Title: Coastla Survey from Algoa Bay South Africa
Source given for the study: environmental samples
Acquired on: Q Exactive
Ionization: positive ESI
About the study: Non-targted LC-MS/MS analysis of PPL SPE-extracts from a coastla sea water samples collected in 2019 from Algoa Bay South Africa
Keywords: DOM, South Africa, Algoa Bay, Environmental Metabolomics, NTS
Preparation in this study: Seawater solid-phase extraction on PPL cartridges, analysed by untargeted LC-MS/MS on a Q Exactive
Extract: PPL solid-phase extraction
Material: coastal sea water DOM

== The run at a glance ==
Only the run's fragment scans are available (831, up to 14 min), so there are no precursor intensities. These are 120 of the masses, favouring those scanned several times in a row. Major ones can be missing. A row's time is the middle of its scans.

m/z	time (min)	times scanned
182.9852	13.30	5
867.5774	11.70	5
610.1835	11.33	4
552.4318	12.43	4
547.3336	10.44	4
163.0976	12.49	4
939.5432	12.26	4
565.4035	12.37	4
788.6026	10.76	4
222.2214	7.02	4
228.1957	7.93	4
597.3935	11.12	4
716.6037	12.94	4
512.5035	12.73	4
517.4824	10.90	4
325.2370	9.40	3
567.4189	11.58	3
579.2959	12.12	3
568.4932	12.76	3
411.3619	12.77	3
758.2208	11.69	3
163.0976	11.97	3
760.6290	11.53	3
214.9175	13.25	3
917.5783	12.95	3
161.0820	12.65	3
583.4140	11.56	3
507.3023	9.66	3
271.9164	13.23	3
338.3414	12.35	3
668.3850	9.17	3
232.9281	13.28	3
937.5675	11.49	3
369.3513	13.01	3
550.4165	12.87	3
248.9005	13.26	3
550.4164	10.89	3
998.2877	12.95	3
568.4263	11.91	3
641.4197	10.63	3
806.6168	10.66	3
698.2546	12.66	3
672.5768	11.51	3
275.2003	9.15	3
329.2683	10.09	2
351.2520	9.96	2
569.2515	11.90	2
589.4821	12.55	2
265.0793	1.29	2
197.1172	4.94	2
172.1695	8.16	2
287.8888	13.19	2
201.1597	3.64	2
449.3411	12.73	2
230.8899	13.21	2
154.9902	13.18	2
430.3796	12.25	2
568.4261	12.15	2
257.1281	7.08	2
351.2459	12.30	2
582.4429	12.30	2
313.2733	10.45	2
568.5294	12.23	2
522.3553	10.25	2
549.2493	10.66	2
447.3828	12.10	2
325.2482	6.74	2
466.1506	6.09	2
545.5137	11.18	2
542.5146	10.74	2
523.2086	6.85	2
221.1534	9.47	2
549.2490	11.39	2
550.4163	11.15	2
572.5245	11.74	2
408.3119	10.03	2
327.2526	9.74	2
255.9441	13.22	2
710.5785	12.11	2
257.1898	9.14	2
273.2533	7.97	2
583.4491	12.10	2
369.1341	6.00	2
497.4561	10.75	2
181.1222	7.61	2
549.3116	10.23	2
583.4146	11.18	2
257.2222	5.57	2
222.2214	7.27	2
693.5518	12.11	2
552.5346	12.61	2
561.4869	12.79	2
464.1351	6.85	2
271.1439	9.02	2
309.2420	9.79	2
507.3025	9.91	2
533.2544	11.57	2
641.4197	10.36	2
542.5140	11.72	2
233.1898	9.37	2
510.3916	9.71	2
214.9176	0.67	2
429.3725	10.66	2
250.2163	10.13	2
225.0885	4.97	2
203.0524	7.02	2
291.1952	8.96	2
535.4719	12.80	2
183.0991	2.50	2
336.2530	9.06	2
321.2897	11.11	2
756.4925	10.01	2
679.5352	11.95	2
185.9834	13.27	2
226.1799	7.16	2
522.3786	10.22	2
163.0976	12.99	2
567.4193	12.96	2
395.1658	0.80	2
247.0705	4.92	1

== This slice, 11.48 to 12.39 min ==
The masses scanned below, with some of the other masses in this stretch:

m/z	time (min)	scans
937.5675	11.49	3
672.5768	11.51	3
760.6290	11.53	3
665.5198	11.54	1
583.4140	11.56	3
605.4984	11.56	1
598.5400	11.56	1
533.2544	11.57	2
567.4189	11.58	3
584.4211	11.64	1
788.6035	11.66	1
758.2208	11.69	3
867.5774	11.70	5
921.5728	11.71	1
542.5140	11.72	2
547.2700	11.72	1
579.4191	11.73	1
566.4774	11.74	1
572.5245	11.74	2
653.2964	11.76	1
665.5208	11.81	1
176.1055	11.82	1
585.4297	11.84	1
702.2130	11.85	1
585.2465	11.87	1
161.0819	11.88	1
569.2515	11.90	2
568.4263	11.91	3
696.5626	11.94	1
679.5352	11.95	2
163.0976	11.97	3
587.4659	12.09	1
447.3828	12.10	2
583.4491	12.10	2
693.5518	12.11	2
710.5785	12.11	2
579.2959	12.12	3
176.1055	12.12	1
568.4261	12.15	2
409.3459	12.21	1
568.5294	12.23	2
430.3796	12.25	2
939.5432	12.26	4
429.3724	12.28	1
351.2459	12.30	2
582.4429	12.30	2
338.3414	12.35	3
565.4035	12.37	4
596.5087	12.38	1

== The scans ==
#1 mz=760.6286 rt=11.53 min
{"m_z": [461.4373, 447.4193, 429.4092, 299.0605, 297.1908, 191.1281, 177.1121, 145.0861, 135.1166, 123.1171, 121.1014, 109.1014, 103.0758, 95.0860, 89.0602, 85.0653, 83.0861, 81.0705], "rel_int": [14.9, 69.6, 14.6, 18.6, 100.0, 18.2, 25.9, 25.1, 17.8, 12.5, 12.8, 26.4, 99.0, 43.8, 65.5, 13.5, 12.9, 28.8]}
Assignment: Ion formula probably C43H86NO9+. (p = 0.63).
Peak formulas, by exact mass:
  81.0705: C6H9+
  83.0861: C6H11+
  85.0653: C5H9O+
  95.0860: C7H11+
  103.0758: C5H11O2+
  109.1014: C8H13+
  123.1171: C9H15+
  135.1166: C10H15+
  145.0861: C7H13O3+
  191.1281: C9H19O4+
  297.1908: C13H29O7+

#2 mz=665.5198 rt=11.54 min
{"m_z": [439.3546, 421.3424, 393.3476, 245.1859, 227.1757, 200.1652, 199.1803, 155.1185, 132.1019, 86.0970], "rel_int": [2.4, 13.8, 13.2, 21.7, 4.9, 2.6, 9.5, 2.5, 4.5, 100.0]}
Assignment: Ion C37H69N4O6+, likely [M+H]+ of C37H68N4O6; structure open. (p = 0.94).
Peak formulas, by exact mass:
  86.0970: C5H12N+
  132.1019: C6H14NO2+
  199.1803: C11H23N2O+
  227.1757: C12H23N2O2+
  245.1859: C12H25N2O3+
  393.3476: C24H45N2O2+
  421.3424: C25H45N2O3+

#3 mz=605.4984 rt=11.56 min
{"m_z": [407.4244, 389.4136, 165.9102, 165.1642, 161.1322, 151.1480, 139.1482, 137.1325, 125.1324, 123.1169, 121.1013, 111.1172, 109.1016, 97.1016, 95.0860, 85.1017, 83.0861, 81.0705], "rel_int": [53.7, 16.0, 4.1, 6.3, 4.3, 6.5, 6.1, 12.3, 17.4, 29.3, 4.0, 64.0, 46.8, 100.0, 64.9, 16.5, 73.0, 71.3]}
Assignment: Tentatively CC(O)CCCCCCCCCCCCCCCCCCCCCCCC(O)CCOC1OC(CO)C(O)C(O)C1O or a related isomer (C34H68O8, [M+H]+). (p = 0.65). Likely class: Fatty Acyls.
Peak formulas, by exact mass:
  81.0705: C6H9+
  83.0861: C6H11+
  85.1017: C6H13+
  95.0860: C7H11+
  97.1016: C7H13+
  109.1016: C8H13+
  111.1172: C8H15+
  123.1169: C9H15+
  125.1324: C9H17+
  137.1325: C10H17+
  139.1482: C10H19+
  151.1480: C11H19+
  161.1322: C12H17+
  165.1642: C12H21+
  407.4244: C28H55O+ (C6H14O7 lost)

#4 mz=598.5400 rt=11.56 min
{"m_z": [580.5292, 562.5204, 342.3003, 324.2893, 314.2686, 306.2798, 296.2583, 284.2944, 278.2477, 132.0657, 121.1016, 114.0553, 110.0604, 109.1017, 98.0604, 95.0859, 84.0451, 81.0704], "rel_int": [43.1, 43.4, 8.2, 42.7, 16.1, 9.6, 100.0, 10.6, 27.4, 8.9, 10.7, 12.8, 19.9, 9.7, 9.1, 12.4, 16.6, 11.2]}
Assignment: Tentatively the lipid Cer 36:1;O4 (C36H71NO5, [M+H]+). (p = 0.81).
Peak formulas, by exact mass:
  81.0704: C6H9+
  84.0451: C4H6NO+
  95.0859: C7H11+
  98.0604: C5H8NO+
  109.1017: C8H13+
  110.0604: C6H8NO+
  114.0553: C5H8NO2+
  132.0657: C5H10NO3+
  278.2477: C18H32NO+
  296.2583: C18H34NO2+
  306.2798: C20H36NO+
  314.2686: C18H36NO3+
  342.3003: C20H40NO3+
  562.5204: C36H68NO3+ (2 H2O lost)

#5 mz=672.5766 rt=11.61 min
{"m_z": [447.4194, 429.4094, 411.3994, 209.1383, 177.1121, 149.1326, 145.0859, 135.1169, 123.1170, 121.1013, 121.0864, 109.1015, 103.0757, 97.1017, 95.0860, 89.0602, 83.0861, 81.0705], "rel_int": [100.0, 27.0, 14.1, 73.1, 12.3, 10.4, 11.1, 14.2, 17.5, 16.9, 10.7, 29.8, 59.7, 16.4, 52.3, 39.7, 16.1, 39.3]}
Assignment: Ion formula probably C39H78NO7+. (p = 0.78).
Peak formulas, by exact mass:
  81.0705: C6H9+
  83.0861: C6H11+
  95.0860: C7H11+
  97.1017: C7H13+
  103.0757: C5H11O2+
  109.1015: C8H13+
  123.1170: C9H15+
  135.1169: C10H15+
  145.0859: C7H13O3+
  149.1326: C11H17+
  209.1383: C9H21O5+

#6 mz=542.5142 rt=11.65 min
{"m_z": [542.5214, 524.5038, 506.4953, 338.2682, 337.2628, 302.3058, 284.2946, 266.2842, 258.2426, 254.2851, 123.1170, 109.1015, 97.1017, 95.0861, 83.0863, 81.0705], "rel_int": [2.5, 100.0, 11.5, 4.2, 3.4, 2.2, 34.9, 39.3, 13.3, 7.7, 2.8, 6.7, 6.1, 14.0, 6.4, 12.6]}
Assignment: Ion C33H68NO4+, likely [M+H]+ of C33H67NO4; structure open. (p = 0.99). Likely class: Sphingolipids.
Peak formulas, by exact mass:
  81.0705: C6H9+
  83.0863: C6H11+
  95.0861: C7H11+
  97.1017: C7H13+
  109.1015: C8H13+
  254.2851: C17H36N+
  258.2426: C15H32NO2+
  266.2842: C18H36N+
  284.2946: C18H38NO+
  506.4953: C33H64NO2+ (2 H2O lost)
  524.5038: C33H66NO3+ (H2O lost)
  542.5214: C33H68NO4+ (precursor)

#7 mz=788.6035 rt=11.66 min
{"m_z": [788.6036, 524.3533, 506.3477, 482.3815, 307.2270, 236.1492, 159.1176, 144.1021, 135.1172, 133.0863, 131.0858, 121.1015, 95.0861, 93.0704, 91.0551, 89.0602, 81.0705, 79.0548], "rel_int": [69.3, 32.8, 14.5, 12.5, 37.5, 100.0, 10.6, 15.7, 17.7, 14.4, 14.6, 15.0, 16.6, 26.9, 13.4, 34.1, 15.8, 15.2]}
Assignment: Low-mass fragments fit 159.1176 C12H15+, 144.1021 C7H14NO2+, 135.1172 C10H15+, 133.0863 C6H13O3+, 131.0858 C10H11+, 95.0861 C7H11+, 93.0704 C7H9+, 89.0602 C4H9O2+, 79.0548 C6H7+.

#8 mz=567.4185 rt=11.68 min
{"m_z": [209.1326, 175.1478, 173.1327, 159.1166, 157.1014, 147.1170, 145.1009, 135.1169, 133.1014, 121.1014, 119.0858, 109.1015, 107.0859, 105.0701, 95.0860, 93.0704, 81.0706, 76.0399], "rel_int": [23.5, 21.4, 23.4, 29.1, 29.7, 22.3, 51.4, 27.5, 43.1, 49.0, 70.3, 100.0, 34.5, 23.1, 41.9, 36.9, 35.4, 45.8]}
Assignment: Ion C40H55O2+, likely [M+H]+ of C40H54O2; structure open. (p = 0.83). Likely class: Prenol lipids.
Possible structures for C40H54O2 [M+H]+ (probability):
  Diatoxanthin, CC(C#CC1=C(C)CC(O)CC1(C)C)=CC=CC(C)=CC=CC=C(C)C=CC=C(C)C=CC1=C(C)CC(O)CC1(C)C 0.11
  not listed 0.89
Peak formulas, by exact mass:
  81.0706: C6H9+
  93.0704: C7H9+
  95.0860: C7H11+
  105.0701: C8H9+
  107.0859: C8H11+
  109.1015: C8H13+
  119.0858: C9H11+
  133.1014: C10H13+
  135.1169: C10H15+
  145.1009: C11H13+
  147.1170: C11H15+
  157.1014: C12H13+
  159.1166: C12H15+
  173.1327: C13H17+
  175.1478: C13H19+
  209.1326: C16H17+

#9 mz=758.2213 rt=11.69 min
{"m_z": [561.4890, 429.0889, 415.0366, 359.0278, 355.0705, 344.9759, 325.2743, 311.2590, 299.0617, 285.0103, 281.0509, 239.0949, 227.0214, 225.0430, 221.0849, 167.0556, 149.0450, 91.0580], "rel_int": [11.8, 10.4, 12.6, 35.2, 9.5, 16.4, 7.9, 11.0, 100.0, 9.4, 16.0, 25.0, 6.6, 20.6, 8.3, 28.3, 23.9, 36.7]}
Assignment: Low-mass fragments fit 149.0450 C5H9O5+.

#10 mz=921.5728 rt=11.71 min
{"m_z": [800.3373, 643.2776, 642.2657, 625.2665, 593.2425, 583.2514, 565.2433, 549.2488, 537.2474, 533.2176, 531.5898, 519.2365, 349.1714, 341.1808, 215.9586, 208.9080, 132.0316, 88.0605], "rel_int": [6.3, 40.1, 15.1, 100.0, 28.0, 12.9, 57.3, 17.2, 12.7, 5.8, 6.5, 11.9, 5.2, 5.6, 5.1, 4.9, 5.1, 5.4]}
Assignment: Ion formula probably C55H77N4O8+. (p = 0.57).
Peak formulas, by exact mass:
  349.1714: C25H21N2+
  519.2365: C29H33N3O6+•
  533.2176: C31H33O8+
  537.2474: C29H35N3O7+•
  549.2488: C32H37O8+
  565.2433: C30H35N3O8+•
  593.2425: C36H35NO7+•
  625.2665: C35H37N4O7+
  643.2776: C35H39N4O8+

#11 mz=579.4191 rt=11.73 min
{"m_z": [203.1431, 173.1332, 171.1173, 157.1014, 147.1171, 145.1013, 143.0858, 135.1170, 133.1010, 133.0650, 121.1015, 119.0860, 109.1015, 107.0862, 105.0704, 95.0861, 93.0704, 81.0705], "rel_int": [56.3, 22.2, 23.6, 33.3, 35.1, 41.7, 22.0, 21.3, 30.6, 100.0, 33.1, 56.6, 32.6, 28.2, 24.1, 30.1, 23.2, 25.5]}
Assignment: Formula only (level 4): C41H54O2, [M+H]+.
Peak formulas, by exact mass:
  81.0705: C6H9+
  93.0704: C7H9+
  95.0861: C7H11+
  105.0704: C8H9+
  107.0862: C8H11+
  109.1015: C8H13+
  119.0860: C9H11+
  133.0650: C9H9O+
  133.1010: C10H13+
  135.1170: C10H15+
  143.0858: C11H11+
  145.1013: C11H13+
  147.1171: C11H15+
  157.1014: C12H13+
  171.1173: C13H15+
  173.1332: C13H17+
  203.1431: C14H19O+

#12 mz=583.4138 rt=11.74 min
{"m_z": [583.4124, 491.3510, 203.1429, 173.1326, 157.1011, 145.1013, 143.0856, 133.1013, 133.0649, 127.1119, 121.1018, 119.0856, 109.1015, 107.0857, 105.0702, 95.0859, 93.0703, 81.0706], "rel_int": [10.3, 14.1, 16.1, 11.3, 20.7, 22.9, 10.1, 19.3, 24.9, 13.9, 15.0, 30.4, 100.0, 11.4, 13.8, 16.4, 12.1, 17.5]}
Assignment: Ion C40H55O3+, likely [M+H]+ of C40H54O3; structure open. (p = 0.93).
Possible structures for C40H54O3 [M+H]+ (probability):
  CC(C#CC1=C(C)CC(O)CC1(C)C)=CC=CC(C)=CC=CC=C(C)C=CC=C(C)C=CC(=O)C1(C)CC(O)CC1(C)C (in silico) 0.10
  CC(C=CC=C(C)C=CC1=C(C)C(=O)CCC1(C)C)=CC=CC=C(C)C=CC=C(C)C=CC1C(C)C(=O)C(O)CC1(C)C 0.06
  not listed 0.84
Peak formulas, by exact mass:
  81.0706: C6H9+
  93.0703: C7H9+
  95.0859: C7H11+
  105.0702: C8H9+
  107.0857: C8H11+
  109.1015: C8H13+
  119.0856: C9H11+
  127.1119: C8H15O+
  133.0649: C9H9O+
  133.1013: C10H13+
  143.0856: C11H11+
  145.1013: C11H13+
  157.1011: C12H13+
  173.1326: C13H17+
  203.1429: C14H19O+
  583.4124: C40H55O3+ (precursor)

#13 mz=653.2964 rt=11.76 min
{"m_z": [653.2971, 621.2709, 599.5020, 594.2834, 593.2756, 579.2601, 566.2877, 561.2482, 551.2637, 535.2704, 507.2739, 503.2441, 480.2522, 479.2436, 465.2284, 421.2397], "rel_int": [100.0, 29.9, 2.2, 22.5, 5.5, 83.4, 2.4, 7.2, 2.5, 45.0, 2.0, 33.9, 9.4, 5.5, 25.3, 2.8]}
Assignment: Ion C37H41N4O7+, likely [M+H]+ of C37H40N4O7; structure open. (p = 0.96).
Possible structures for C37H40N4O7 [M+H]+ (probability):
  C=Cc1c(C)c2cc3nc(c4c5nc(cc6[nH]c(cc1[nH]2)c(C)c6CC)C(C)=C5C(=O)OC4(OC)C(=O)OC)C(CCC(=O)OC)C3C 0.30
  C=Cc1c2[nH]c(c1C)C=C1N=C(C(=C(O)C(=O)OC)C3=NC(=CC4=NC(=C2)C(C)=C4CC)C(C)=C3C(=O)OC)C(CCC(=O)OC)C1C 0.24
  CCC1=C(C=O)c2cc3[nH]c(cc4nc(c5c6[nH]c(cc1n2)c(C)c6C(=O)C5(OC)C(=O)OC)C(CCC(=O)OC)C4C)c(C)c3CC (in silico) 0.03
  not listed 0.43
Peak formulas, by exact mass:
  479.2436: C29H35O6+ (C8H6N4O lost)
  579.2601: C34H35N4O5+ (C3H6O2 lost)
  593.2756: C35H37N4O5+ (C2H4O2 lost)
  594.2834: C35H38N4O5+•
  621.2709: C36H37N4O6+ (CH4O lost)
  653.2971: C37H41N4O7+ (precursor)

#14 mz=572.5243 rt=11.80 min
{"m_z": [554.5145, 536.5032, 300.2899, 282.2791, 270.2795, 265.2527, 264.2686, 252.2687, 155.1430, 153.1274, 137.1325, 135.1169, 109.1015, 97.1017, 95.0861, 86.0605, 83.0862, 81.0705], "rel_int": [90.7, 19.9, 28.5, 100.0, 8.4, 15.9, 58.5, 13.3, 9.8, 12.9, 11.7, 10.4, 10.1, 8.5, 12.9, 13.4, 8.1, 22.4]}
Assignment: Tentatively the lipid Cer 34:0;O4 (C34H69NO5, [M+H]+). (p = 0.56).
Peak formulas, by exact mass:
  81.0705: C6H9+
  83.0862: C6H11+
  86.0605: C4H8NO+
  95.0861: C7H11+
  97.1017: C7H13+
  109.1015: C8H13+
  135.1169: C10H15+
  137.1325: C10H17+
  153.1274: C10H17O+
  155.1430: C10H19O+
  252.2687: C17H34N+
  264.2686: C18H34N+
  265.2527: C18H33O+
  270.2795: C17H36NO+
  282.2791: C18H36NO+
  300.2899: C18H38NO2+
  536.5032: C34H66NO3+ (2 H2O lost)
  554.5145: C34H68NO4+ (H2O lost)

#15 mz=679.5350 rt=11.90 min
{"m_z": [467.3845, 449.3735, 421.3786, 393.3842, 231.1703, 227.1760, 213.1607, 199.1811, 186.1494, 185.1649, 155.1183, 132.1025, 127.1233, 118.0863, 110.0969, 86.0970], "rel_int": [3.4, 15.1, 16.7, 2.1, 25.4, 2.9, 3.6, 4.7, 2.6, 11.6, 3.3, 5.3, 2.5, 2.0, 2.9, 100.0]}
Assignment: Ion formula probably C38H71N4O6+. (p = 0.80).
Peak formulas, by exact mass:
  86.0970: C5H12N+
  132.1025: C6H14NO2+
  185.1649: C10H21N2O+
  199.1811: C11H23N2O+
  231.1703: C11H23N2O3+
  421.3786: C26H49N2O2+
  449.3735: C27H49N2O3+

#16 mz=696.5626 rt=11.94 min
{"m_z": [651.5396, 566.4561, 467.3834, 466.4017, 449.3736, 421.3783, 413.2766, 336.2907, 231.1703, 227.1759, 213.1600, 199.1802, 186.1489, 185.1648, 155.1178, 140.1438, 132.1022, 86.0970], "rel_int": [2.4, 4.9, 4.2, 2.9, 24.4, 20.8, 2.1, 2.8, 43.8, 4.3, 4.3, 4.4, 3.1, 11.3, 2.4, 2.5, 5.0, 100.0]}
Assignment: Ion C38H74N5O6+, likely [M+NH4]+ of C38H70N4O6; structure open. (p = 0.91).
Peak formulas, by exact mass:
  86.0970: C5H12N+
  132.1022: C6H14NO2+
  185.1648: C10H21N2O+
  199.1802: C11H23N2O+
  213.1600: C11H21N2O2+
  227.1759: C12H23N2O2+
  231.1703: C11H23N2O3+
  421.3783: C24H47N5O+•

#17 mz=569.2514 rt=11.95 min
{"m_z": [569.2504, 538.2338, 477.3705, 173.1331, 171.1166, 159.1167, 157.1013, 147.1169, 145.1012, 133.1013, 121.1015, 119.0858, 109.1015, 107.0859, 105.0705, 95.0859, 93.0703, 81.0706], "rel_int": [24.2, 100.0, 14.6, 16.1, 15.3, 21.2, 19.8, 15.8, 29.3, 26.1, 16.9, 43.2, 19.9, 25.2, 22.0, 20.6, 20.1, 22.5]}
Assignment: Low-mass fragments fit 173.1331 C13H17+, 159.1167 C12H15+, 157.1013 C12H13+, 147.1169 C11H15+, 145.1012 C11H13+, 133.1013 C10H13+, 119.0858 C9H11+, 109.1015 C8H13+, 107.0859 C8H11+, 105.0705 C8H9+, 95.0859 C7H11+, 93.0703 C7H9+.

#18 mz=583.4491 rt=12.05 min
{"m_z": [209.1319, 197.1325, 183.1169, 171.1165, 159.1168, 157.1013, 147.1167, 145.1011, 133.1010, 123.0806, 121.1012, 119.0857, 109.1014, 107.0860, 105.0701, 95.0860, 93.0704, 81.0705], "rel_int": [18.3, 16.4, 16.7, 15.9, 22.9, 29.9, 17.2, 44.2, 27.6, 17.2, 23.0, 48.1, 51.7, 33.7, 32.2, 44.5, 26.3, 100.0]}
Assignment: Candidate ion formulas, none certain: C41H59O2+, score 0.30. Low-mass fragments fit 159.1168 C12H15+, 157.1013 C12H13+, 147.1167 C11H15+, 145.1011 C11H13+, 133.1010 C10H13+, 123.0806 C8H11O+, 119.0857 C9H11+, 109.1014 C8H13+, 107.0860 C8H11+, 105.0701 C8H9+, 95.0860 C7H11+, 93.0704 C7H9+, 81.0705 C6H9+.

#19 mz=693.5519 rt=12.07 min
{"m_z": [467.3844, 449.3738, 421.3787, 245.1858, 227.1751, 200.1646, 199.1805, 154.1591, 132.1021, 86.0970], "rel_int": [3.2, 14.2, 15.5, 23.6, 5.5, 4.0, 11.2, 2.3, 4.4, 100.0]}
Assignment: Ion C39H73N4O6+, likely [M+H]+ of C39H72N4O6; structure open. (p = 0.94). Likely class: Peptidomimetics.
Peak formulas, by exact mass:
  86.0970: C5H12N+
  132.1021: C6H14NO2+
  199.1805: C11H23N2O+
  227.1751: C12H23N2O2+
  245.1858: C12H25N2O3+
  421.3787: C26H49N2O2+
  449.3738: C27H49N2O3+

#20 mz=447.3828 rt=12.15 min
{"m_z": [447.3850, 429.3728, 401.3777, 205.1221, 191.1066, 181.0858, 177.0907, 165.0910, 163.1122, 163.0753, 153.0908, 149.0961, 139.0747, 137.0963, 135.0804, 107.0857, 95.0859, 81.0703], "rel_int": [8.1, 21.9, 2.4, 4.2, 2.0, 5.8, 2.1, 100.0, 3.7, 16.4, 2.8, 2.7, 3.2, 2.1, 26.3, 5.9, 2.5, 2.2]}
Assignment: The ion is C29H51O3+. (p = 1.00). Likely class: Prenol lipids.
Peak formulas, by exact mass:
  107.0857: C8H11+
  135.0804: C9H11O+
  163.0753: C10H11O2+
  165.0910: C10H13O2+
  181.0858: C10H13O3+
  205.1221: C13H17O2+
  429.3728: C29H49O2+ (H2O lost)
  447.3850: C29H51O3+ (precursor)

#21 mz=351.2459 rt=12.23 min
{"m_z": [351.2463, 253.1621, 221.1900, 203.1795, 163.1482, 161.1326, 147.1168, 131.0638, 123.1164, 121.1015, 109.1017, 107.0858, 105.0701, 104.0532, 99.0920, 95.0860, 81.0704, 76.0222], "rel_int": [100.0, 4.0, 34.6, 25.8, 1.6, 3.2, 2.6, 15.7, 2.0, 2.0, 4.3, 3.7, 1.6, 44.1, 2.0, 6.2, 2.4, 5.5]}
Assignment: Candidate ion formulas, none certain: C20H35N2OS+, score 0.63. The first would be C20H34N2OS as [M+H]+. Assuming C20H35N2OS+: assigned product ions: 253.1621 C15H25OS+, 221.1900 C15H25O+, 203.1795 C15H23+, 161.1326 C12H17+, 147.1168 C11H15+, 131.0638 C5H11N2S+, 123.1164 C9H15+, 109.1017 C8H13+, 107.0858 C8H11+, 104.0532 C4H10NS+, 99.0920 C5H11N2+, 95.0860 C7H11+, 81.0704 C6H9+, 76.0222 C2H6NS+.

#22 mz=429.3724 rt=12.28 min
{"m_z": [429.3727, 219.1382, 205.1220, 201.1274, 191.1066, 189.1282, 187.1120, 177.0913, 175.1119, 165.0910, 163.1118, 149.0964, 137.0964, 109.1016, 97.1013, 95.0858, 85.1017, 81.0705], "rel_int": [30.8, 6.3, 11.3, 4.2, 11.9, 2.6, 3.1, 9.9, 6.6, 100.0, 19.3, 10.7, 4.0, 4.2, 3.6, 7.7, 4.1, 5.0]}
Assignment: The ion is C29H49O2+. (p = 0.99). Likely class: Prenol lipids.
Possible structures (probability):
  Cc1c(C)c2c(c(C)c1O)C=CC(C)(CCCC(C)CCCC(C)CCCC(C)C)O2 as [M+H]+ 0.12
  Tocopherylquinone, CC1=C(C)C(=O)C(CCC(C)(O)CCCC(C)CCCC(C)CCCC(C)C)=C(C)C1=O as [M+H-H2O]+ 0.09
  Cc1c(C)c2c(c(C)c1O)CCC(C)(CCCC(C)CCCC(C)CCCC(C)(C)O)O2 as [M+H-H2O]+ 0.04
  13-hydroxy-alpha-tocopherol, Cc1c(C)c2c(c(C)c1O)CCC(C)(CCCC(C)CCCC(C)CCCC(C)CO)O2 as [M+H-H2O]+ 0.03
  not listed 0.72
Peak formulas, by exact mass:
  81.0705: C6H9+
  85.1017: C6H13+
  95.0858: C7H11+
  109.1016: C8H13+
  137.0964: C9H13O+
  149.0964: C10H13O+
  163.1118: C11H15O+
  165.0910: C10H13O2+
  175.1119: C12H15O+
  177.0913: C11H13O2+
  191.1066: C12H15O2+
  201.1274: C14H17O+
  205.1220: C13H17O2+
  219.1382: C14H19O2+
  429.3727: C29H49O2+ (precursor)

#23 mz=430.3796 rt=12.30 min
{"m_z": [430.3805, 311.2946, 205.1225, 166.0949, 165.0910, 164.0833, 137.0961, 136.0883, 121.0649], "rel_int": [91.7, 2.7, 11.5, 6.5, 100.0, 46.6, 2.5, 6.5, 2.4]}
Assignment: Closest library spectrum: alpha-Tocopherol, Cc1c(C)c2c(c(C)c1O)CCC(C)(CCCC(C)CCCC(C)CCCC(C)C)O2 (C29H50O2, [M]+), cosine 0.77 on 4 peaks; too weak to name it.

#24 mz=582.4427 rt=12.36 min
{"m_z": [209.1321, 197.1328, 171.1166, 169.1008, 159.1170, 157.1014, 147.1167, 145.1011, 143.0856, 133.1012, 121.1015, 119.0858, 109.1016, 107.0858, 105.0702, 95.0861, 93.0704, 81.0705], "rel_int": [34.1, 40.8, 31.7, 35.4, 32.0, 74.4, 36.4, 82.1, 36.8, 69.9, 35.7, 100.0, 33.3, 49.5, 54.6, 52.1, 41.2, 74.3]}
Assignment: Low-mass fragments fit 159.1170 C12H15+, 157.1014 C12H13+, 147.1167 C11H15+, 145.1011 C11H13+, 143.0856 C11H11+, 133.1012 C10H13+, 119.0858 C9H11+, 109.1016 C8H13+, 107.0858 C8H11+, 105.0702 C8H9+, 95.0861 C7H11+, 93.0704 C7H9+, 81.0705 C6H9+.

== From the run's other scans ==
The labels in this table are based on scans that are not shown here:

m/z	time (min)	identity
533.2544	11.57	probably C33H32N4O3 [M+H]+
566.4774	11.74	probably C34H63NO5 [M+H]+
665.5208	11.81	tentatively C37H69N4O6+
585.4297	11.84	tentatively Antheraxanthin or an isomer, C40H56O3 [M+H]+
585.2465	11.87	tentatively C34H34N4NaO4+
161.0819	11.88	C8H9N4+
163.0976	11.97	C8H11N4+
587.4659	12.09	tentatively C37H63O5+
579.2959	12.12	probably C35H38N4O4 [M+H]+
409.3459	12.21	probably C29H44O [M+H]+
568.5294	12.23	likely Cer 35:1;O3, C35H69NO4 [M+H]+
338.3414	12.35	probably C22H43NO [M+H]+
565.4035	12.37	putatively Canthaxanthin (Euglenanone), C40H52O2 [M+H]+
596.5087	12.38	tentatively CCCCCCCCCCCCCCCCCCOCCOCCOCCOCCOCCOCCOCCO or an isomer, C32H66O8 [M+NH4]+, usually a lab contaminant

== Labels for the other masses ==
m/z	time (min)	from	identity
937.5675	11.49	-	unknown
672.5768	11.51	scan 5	tentatively C39H78NO7+
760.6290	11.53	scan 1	tentatively C43H86NO9+
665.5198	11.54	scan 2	probably C37H68N4O6 [M+H]+
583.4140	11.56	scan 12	probably C40H54O3 [M+H]+
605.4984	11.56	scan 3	tentatively CC(O)CCCCCCCCCCCCCCCCCCCCCCCC(O)CCOC1OC(CO)C(O)C(O)C1O or an isomer, C34H68O8 [M+H]+
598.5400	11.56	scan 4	tentatively Cer 36:1;O4, C36H71NO5 [M+H]+
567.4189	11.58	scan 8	probably C40H54O2 [M+H]+
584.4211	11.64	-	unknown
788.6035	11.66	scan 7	unknown
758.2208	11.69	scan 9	unknown
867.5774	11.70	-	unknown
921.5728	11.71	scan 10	tentatively C55H77N4O8+
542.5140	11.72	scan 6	probably C33H67NO4 [M+H]+
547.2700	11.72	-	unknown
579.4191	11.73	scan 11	probably C41H54O2 [M+H]+
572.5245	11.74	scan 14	tentatively Cer 34:0;O4, C34H69NO5 [M+H]+
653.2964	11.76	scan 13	probably C37H40N4O7 [M+H]+
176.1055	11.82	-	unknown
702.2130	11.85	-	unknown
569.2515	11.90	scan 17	unknown
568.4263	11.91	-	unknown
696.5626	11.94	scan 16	probably C38H70N4O6 [M+NH4]+
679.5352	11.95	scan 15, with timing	probably [M+H]+ of the molecule that gives 696.5626 (C38H70N4O6)
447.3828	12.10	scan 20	C29H51O3+
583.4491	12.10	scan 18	unknown
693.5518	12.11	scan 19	probably C39H72N4O6 [M+H]+
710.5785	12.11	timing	probably [M+NH4]+ of the molecule that gives 693.5518 (C39H72N4O6)
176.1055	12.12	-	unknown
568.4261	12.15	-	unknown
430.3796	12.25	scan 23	unknown
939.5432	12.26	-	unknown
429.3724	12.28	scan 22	C29H49O2+
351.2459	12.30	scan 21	unknown
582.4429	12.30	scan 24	unknown

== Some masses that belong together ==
- At 11.94 min, 2 masses probably come from one molecule, C38H70N4O6: 696.5626 [M+NH4]+ and 679.5352 [M+H]+.
- At 12.11 min, 2 masses probably come from one molecule, C39H72N4O6: 693.5518 [M+H]+ and 710.5785 [M+NH4]+.